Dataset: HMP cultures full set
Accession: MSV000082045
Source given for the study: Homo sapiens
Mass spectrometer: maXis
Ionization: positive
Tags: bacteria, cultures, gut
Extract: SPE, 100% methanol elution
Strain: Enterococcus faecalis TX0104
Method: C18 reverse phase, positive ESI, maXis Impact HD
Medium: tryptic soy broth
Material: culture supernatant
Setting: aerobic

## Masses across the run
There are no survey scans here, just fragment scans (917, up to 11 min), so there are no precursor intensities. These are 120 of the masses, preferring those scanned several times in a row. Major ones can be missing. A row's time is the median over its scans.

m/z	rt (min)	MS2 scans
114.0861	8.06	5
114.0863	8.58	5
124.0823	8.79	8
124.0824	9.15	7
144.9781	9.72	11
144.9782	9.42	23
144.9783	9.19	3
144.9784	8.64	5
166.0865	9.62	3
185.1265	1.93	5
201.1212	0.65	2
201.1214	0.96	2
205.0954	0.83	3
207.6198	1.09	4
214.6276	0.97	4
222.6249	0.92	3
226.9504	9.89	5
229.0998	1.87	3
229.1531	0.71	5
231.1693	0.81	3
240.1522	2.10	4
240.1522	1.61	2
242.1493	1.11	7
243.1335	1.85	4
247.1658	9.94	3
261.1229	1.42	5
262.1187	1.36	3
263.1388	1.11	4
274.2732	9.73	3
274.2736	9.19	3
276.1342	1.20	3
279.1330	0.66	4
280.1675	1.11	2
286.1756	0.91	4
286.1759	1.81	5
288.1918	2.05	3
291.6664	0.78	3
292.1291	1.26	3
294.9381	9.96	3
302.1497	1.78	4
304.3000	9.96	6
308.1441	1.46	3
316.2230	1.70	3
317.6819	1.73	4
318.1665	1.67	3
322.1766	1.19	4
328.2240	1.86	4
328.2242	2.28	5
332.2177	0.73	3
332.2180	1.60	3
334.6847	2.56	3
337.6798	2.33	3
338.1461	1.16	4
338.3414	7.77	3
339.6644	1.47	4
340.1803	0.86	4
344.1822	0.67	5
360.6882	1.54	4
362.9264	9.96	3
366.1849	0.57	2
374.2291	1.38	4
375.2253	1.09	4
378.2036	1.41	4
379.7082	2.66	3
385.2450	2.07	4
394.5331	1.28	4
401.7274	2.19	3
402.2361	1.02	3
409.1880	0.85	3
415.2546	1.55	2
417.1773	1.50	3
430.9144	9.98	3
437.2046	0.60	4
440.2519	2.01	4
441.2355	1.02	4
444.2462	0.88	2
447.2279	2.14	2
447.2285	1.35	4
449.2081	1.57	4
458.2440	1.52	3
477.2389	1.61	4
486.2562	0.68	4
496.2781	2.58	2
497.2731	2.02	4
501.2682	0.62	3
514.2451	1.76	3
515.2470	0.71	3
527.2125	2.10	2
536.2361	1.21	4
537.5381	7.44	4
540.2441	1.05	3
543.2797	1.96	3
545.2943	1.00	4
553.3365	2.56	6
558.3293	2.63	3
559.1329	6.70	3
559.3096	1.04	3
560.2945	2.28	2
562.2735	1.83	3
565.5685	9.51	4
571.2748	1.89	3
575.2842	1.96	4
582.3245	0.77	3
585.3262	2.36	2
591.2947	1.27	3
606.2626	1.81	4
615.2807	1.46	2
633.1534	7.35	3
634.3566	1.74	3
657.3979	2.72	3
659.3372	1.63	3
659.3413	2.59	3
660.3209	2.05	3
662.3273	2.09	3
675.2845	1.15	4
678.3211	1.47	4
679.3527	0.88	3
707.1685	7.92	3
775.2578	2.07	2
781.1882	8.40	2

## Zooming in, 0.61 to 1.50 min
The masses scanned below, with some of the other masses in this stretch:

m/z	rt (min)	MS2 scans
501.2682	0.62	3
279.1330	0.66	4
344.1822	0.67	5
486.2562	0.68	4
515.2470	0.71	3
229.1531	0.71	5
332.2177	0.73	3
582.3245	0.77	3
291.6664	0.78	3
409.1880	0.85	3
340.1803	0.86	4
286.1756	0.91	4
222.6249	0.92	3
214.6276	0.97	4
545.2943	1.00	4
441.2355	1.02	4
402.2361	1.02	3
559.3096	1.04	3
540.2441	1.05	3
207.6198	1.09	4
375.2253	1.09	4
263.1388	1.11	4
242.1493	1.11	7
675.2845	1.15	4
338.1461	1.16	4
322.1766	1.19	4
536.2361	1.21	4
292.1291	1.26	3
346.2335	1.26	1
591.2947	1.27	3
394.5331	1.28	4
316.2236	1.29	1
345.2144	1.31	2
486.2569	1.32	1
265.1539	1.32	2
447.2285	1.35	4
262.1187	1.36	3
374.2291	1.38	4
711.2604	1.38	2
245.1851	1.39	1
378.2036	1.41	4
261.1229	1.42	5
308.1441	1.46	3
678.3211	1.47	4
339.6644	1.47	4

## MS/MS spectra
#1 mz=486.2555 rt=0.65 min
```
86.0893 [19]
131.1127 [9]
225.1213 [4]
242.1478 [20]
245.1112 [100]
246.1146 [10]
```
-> Composition C21H36N5O8+; not identified further. Confidence 0.98.
Peak assignments:
242.1478: C11H20N3O3+

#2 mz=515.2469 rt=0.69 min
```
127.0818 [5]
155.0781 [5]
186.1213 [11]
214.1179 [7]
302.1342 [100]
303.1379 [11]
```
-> Ion C21H35N6O9+, likely [M+H]+ of C21H34N6O9; structure open. Confidence 0.99.
Peak assignments:
214.1179: C9H16N3O3+
302.1342: C12H20N3O6+
Chance of each structure for C21H34N6O9 [M+H]+:
CC(C)C(NC(=O)C(N)CC(N)=O)C(=O)N1CCCC1C(=O)NCC(=O)NC(CCC(=O)O)C(=O)O (in silico): 21%
none of these: 79%

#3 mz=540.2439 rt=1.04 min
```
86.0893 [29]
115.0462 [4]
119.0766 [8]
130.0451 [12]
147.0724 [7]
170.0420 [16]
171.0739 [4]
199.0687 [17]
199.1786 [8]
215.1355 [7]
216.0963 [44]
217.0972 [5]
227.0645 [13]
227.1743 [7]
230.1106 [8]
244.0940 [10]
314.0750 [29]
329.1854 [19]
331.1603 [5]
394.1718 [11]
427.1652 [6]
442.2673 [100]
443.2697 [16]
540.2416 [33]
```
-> Ion C20H39N5O10P+, likely [M+H]+ of C20H38N5O10P; structure open. Confidence 0.82.
Peak assignments:
216.0963: C8H14N3O4+
227.0645: C9H11N2O5+
227.1743: C12H23N2O2+
314.0750: C8H17N3O8P+
442.2673: C20H36N5O6+ loss of H3PO4
540.2416: C20H39N5O10P+ (precursor)

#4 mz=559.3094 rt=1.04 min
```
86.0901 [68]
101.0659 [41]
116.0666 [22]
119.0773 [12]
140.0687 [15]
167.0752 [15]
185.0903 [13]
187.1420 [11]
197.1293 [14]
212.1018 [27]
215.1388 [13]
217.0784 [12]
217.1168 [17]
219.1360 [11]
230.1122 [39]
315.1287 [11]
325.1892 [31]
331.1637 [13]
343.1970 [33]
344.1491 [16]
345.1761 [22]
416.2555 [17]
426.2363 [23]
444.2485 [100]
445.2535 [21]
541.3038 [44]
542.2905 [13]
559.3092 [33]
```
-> Ion C24H43N6O9+, likely [M+H]+ of C24H42N6O9; structure open. This scan alone may not settle the call. Confidence 0.92.
Peak assignments:
140.0687: C5H8N4O+•
197.1293: C10H17N2O2+
212.1018: C9H14N3O3+
215.1388: C10H19N2O3+
217.1168: C9H17N2O4+
230.1122: C9H16N3O4+
315.1287: C12H19N4O6+
325.1892: C17H27NO5+•
331.1637: C15H25NO7+•
345.1761: C14H25N4O6+
416.2555: C23H34N3O4+
559.3092: C24H43N6O9+ (precursor)

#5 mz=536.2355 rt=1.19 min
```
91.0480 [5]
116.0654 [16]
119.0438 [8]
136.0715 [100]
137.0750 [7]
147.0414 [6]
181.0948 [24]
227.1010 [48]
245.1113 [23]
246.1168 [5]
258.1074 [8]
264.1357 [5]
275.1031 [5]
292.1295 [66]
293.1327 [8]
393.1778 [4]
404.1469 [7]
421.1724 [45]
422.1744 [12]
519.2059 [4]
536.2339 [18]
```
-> Ion C24H34N5O9+, likely [M+H]+ of C24H33N5O9; structure open. Confidence 0.99.
Peak assignments:
119.0438: C3H7N2O3+
136.0715: C3H10N3O3+
227.1010: C10H15N2O4+
258.1074: C10H16N3O5+
275.1031: C14H15N2O4+
292.1295: C14H18N3O4+
421.1724: C19H25N4O7+
519.2059: C24H31N4O9+ loss of NH3
536.2339: C24H34N5O9+ (precursor)
Chance of each structure for C24H33N5O9 [M+H]+:
NC(=O)CCC(NC(=O)C(N)Cc1ccc(O)cc1)C(=O)NC(CCC(=O)O)C(=O)N1CCCC1C(=O)O (in silico): 23%
none of these: 77%

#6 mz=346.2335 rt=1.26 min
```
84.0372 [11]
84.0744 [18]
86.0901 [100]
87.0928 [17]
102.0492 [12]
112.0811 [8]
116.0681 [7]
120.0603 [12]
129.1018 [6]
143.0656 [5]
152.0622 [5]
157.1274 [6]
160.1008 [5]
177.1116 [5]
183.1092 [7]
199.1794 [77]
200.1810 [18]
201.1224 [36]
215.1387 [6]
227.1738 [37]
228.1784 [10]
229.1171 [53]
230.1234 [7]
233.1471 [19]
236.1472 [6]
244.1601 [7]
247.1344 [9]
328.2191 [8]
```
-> Tentative composition C16H32N3O5+. Confidence 0.59.
Peak assignments:
129.1018: C6H13N2O+
177.1116: C8H17O4+
199.1794: C11H23N2O+
201.1224: C9H17N2O3+
215.1387: C10H19N2O3+
227.1738: C12H23N2O2+
229.1171: C10H17N2O4+
233.1471: C10H21N2O4+
236.1472: C10H22NO5+
Chance of each structure for C16H31N3O5 [M+H]+:
Ile-Leu-Thr, CCC(C)C(N)C(=O)NC(CC(C)C)C(=O)NC(C(=O)O)C(C)O: 14%
Ile-Ile-Thr, CCC(C)C(N)C(=O)NC(C(=O)NC(C(=O)O)C(C)O)C(C)CC: 9%
Leu-Ile-Thr, CCC(C)C(NC(=O)C(N)CC(C)C)C(=O)NC(C(=O)O)C(C)O: 7%
Leu-Leu-Thr, CC(C)CC(N)C(=O)NC(CC(C)C)C(=O)NC(C(=O)O)C(C)O: 4%
none of these: 66%

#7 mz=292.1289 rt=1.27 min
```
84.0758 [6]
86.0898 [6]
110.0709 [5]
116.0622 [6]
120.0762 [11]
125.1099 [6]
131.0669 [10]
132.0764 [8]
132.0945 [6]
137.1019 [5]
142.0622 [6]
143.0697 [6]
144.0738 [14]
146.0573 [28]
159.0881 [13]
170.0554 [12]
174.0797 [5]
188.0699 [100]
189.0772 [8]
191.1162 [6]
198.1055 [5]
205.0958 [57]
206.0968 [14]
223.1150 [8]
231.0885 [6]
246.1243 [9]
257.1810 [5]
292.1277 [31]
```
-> Ion C14H18N3O4+, likely [M+H]+ of C14H17N3O4; structure open. Confidence 0.85. Likely class: Carboxylic acids and derivatives.
Peak assignments:
110.0709: C5H8N3+
120.0762: C3H10N3O2+
132.0764: C4H10N3O2+
143.0697: C7H11O3+
170.0554: C6H8N3O3+
188.0699: C11H10NO2+
191.1162: C11H15N2O+
205.0958: C11H13N2O2+ loss of C3H5NO2
246.1243: C13H16N3O2+ loss of CH2O2
292.1277: C14H18N3O4+ (precursor)
Chance of each structure:
NC(CO)C(=O)NC(Cc1c[nH]c2ccccc12)C(=O)O as [M+H]+: 38%
2-(ethenoxycarbonylamino)-3-(1H-indol-3-yl)propanoic acid, C=COC(=O)NC(Cc1c[nH]c2ccccc12)C(=O)O as [M+NH4]+: 6%
none of these: 56%

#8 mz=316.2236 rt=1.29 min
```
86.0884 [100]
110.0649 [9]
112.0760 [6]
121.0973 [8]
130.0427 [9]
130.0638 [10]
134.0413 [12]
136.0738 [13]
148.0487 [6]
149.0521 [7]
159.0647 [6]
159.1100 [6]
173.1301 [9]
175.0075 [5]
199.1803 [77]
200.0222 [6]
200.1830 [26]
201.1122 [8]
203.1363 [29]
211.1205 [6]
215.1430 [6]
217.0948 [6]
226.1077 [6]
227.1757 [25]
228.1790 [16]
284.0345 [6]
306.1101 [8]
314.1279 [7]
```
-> Tentative composition C15H30N3O4+. This scan alone may not settle the call. Some main peaks are unassigned, so the spectrum may be mixed.

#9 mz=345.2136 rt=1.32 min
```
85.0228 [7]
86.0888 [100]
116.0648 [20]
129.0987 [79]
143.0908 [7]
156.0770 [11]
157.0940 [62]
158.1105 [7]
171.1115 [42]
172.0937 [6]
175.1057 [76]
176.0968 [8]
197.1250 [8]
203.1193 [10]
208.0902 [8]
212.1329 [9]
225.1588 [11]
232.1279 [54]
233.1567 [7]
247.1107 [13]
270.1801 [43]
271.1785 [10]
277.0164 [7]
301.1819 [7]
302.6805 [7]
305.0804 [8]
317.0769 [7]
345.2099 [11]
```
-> Tentative composition C15H29N4O5+.

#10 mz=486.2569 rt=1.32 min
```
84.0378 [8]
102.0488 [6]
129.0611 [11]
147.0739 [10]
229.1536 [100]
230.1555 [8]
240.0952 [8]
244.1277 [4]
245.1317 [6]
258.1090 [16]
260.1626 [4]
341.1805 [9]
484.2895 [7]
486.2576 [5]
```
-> Ion C21H36N5O8+, likely [M+H]+ of C21H35N5O8; structure open. Confidence 0.75.
Peak assignments:
229.1536: C11H21N2O3+
244.1277: C10H18N3O4+
260.1626: C16H22NO2+
341.1805: C15H25N4O5+
486.2576: C21H36N5O8+ (precursor)
Chance of each structure for C21H35N5O8 [M+H]+:
CCC(C)C(NC(=O)C1CCCN1C(=O)C(CCC(N)=O)NC(=O)C(N)CCC(=O)O)C(=O)O (in silico): 6%
CC(C)CC(NC(=O)C1CCCN1C(=O)C(CCC(N)=O)NC(=O)C(N)CCC(=O)O)C(=O)O (in silico): 5%
none of these: 89%

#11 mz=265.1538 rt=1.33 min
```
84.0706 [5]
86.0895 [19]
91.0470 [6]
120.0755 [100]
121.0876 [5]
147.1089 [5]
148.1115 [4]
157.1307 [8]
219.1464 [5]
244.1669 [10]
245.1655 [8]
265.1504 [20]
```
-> Ion C14H21N2O3+, likely [M+H]+ of C14H20N2O3; structure open. Some main peaks are unassigned, so the spectrum may be mixed.

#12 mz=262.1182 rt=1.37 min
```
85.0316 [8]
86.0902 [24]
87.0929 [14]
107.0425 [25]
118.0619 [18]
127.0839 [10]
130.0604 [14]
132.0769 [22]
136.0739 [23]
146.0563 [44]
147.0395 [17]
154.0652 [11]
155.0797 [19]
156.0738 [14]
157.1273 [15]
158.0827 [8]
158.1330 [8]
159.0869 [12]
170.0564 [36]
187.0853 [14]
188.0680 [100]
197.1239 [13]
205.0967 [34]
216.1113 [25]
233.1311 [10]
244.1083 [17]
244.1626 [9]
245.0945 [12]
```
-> Tentative composition C13H16N3O3+. Possibly formed in the source.

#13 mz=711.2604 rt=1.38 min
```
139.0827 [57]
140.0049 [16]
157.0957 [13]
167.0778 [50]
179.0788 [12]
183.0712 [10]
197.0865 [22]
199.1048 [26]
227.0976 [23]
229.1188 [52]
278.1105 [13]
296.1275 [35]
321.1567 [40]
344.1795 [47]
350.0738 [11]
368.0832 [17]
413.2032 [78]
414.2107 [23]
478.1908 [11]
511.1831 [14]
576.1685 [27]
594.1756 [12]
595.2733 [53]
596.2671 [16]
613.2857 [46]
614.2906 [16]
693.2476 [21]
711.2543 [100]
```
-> Neutral losses: H2O to 693.2476, H3PO4 to 613.2857.

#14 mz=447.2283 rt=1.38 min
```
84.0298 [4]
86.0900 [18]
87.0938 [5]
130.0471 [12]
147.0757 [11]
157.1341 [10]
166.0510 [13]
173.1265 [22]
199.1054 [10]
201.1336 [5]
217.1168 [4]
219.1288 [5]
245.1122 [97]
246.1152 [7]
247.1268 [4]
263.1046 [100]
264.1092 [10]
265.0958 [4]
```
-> Tentative composition C19H35N4O6S+. This scan alone may not settle the call. Confidence 0.77.
Peak assignments:
147.0757: C5H11N2O3+
157.1341: C8H17N2O+
201.1336: C8H17N4O2+
217.1168: C9H17N2O4+
245.1122: C10H17N2O5+
247.1268: C10H19N2O5+
263.1046: C10H19N2O4S+
265.0958: C8H17N4O4S+

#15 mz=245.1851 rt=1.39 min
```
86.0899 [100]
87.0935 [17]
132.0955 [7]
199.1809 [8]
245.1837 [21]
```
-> Composition C12H25N2O3+; not identified further. This scan alone may not settle the call. Some main peaks are unassigned, so the spectrum may be mixed.

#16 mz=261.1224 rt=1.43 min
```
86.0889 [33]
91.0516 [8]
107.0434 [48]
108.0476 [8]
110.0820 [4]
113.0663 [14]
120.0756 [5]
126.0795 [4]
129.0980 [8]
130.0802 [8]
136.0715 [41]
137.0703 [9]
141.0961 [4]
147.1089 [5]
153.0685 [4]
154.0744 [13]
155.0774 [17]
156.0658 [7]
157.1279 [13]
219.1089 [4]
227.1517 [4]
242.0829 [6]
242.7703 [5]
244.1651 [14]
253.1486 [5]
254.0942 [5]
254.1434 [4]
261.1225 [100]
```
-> Tentative composition C14H17N2O3+. Some main peaks are unassigned, so the spectrum may be mixed.

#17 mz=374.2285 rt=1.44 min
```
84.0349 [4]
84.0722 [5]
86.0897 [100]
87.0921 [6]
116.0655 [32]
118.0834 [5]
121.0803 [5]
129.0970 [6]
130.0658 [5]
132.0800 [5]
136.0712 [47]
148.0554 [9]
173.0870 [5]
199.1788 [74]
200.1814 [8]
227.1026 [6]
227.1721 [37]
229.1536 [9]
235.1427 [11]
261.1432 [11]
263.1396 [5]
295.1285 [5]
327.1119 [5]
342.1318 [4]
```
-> Ion C17H32N3O6+, likely [M+H]+ of C17H31N3O6; structure open.

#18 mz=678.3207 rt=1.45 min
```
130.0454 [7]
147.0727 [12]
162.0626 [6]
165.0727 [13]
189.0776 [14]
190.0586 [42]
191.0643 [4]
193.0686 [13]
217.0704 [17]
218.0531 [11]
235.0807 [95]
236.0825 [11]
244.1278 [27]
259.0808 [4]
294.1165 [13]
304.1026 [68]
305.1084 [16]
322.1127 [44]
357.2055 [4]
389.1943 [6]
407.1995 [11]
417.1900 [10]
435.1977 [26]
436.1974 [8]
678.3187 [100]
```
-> Tentative composition C29H44N9O10+. Confidence 0.84.
Peak assignments:
189.0776: C9H9N4O+
244.1278: C10H18N3O4+
678.3187: C29H44N9O10+ (precursor)

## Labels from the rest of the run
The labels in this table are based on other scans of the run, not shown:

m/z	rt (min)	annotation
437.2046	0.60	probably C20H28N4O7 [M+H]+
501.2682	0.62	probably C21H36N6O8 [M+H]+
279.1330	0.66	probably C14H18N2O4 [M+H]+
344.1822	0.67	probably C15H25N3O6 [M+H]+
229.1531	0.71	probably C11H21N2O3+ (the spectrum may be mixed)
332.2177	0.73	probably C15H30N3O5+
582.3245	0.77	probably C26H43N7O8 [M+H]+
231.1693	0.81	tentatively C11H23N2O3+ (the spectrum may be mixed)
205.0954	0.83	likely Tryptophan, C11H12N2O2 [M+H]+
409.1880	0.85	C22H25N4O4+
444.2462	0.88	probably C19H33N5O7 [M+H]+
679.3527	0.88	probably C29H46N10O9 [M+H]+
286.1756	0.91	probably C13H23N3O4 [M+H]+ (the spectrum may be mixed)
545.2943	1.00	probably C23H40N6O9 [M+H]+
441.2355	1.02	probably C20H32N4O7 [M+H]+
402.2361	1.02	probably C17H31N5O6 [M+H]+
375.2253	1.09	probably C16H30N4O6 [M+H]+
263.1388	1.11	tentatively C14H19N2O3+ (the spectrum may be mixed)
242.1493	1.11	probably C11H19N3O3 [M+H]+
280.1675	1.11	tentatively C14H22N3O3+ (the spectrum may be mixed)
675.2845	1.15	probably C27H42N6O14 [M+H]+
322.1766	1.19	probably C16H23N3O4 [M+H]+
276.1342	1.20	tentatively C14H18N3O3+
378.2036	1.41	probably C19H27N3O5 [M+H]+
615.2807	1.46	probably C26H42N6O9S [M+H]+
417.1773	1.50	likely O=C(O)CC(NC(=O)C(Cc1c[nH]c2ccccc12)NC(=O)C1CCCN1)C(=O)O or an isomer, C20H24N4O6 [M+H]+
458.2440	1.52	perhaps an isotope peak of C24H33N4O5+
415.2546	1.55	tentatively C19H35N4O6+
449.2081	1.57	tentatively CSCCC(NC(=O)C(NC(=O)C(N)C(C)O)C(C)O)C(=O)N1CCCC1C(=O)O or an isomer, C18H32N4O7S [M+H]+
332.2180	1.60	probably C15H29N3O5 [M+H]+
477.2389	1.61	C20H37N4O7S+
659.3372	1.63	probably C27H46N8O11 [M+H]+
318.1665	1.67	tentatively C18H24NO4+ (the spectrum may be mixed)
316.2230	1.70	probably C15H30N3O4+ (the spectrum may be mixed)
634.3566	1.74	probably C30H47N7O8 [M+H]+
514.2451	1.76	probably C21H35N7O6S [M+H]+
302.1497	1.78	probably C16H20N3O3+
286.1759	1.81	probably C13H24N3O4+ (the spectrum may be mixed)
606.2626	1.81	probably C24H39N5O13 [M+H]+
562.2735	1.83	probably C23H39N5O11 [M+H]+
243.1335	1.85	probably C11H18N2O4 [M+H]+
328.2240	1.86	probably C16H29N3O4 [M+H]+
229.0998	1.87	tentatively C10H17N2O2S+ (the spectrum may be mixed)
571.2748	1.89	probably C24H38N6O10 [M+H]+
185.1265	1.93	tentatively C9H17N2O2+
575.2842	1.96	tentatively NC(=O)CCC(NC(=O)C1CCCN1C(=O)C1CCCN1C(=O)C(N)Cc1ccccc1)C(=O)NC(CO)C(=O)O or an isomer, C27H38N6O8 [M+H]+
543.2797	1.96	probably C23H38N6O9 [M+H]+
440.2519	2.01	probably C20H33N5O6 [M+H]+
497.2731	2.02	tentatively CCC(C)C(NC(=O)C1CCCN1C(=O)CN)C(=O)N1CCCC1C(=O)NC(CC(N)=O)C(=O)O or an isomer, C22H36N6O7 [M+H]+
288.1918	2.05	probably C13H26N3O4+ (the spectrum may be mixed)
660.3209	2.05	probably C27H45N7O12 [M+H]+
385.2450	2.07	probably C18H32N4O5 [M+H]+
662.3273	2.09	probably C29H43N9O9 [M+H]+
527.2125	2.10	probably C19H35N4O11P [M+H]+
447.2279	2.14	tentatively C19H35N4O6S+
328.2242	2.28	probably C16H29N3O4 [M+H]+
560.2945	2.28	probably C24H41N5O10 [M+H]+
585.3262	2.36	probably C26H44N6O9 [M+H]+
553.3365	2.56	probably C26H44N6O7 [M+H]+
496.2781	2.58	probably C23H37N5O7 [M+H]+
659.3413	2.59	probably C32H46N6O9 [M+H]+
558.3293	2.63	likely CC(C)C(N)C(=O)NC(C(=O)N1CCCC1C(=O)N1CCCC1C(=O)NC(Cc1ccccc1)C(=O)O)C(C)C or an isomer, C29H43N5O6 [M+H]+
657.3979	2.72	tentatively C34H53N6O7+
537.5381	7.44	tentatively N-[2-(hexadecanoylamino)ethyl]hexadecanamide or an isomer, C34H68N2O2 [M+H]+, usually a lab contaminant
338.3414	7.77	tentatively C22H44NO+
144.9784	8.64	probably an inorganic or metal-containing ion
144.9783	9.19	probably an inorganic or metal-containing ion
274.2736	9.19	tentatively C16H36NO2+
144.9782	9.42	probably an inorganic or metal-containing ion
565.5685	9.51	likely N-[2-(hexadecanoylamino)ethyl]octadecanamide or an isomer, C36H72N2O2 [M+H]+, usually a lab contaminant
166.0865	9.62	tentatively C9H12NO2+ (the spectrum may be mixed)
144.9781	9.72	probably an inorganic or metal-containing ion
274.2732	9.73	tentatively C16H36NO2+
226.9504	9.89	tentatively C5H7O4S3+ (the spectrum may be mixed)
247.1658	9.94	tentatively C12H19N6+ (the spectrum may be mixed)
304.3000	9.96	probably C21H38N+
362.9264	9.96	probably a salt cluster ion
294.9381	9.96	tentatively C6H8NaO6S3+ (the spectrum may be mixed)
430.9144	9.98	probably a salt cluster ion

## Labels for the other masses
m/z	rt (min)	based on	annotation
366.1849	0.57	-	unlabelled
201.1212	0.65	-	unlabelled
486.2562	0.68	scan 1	C21H36N5O8+
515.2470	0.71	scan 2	probably C21H34N6O9 [M+H]+
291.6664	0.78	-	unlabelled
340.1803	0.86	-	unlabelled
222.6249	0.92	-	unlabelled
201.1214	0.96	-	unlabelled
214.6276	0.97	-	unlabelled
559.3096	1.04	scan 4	probably C24H42N6O9 [M+H]+
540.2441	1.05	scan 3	probably C20H38N5O10P [M+H]+
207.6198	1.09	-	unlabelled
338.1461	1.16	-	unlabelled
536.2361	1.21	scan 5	probably C24H33N5O9 [M+H]+
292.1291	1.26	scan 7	probably C14H17N3O4 [M+H]+
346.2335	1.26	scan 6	tentatively C16H32N3O5+
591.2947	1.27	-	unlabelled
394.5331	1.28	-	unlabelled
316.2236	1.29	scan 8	tentatively C15H30N3O4+ (the spectrum may be mixed)
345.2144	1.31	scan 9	tentatively C15H29N4O5+
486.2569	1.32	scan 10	probably C21H35N5O8 [M+H]+
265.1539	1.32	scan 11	probably C14H20N2O3 [M+H]+ (the spectrum may be mixed)
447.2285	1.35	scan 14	tentatively C19H35N4O6S+
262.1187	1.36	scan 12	tentatively C13H16N3O3+
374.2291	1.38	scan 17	probably C17H31N3O6 [M+H]+
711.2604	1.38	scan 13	unlabelled
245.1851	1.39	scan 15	probably C12H25N2O3+ (the spectrum may be mixed)
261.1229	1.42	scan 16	tentatively C14H17N2O3+ (the spectrum may be mixed)
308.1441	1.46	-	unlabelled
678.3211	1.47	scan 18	tentatively C29H44N9O10+
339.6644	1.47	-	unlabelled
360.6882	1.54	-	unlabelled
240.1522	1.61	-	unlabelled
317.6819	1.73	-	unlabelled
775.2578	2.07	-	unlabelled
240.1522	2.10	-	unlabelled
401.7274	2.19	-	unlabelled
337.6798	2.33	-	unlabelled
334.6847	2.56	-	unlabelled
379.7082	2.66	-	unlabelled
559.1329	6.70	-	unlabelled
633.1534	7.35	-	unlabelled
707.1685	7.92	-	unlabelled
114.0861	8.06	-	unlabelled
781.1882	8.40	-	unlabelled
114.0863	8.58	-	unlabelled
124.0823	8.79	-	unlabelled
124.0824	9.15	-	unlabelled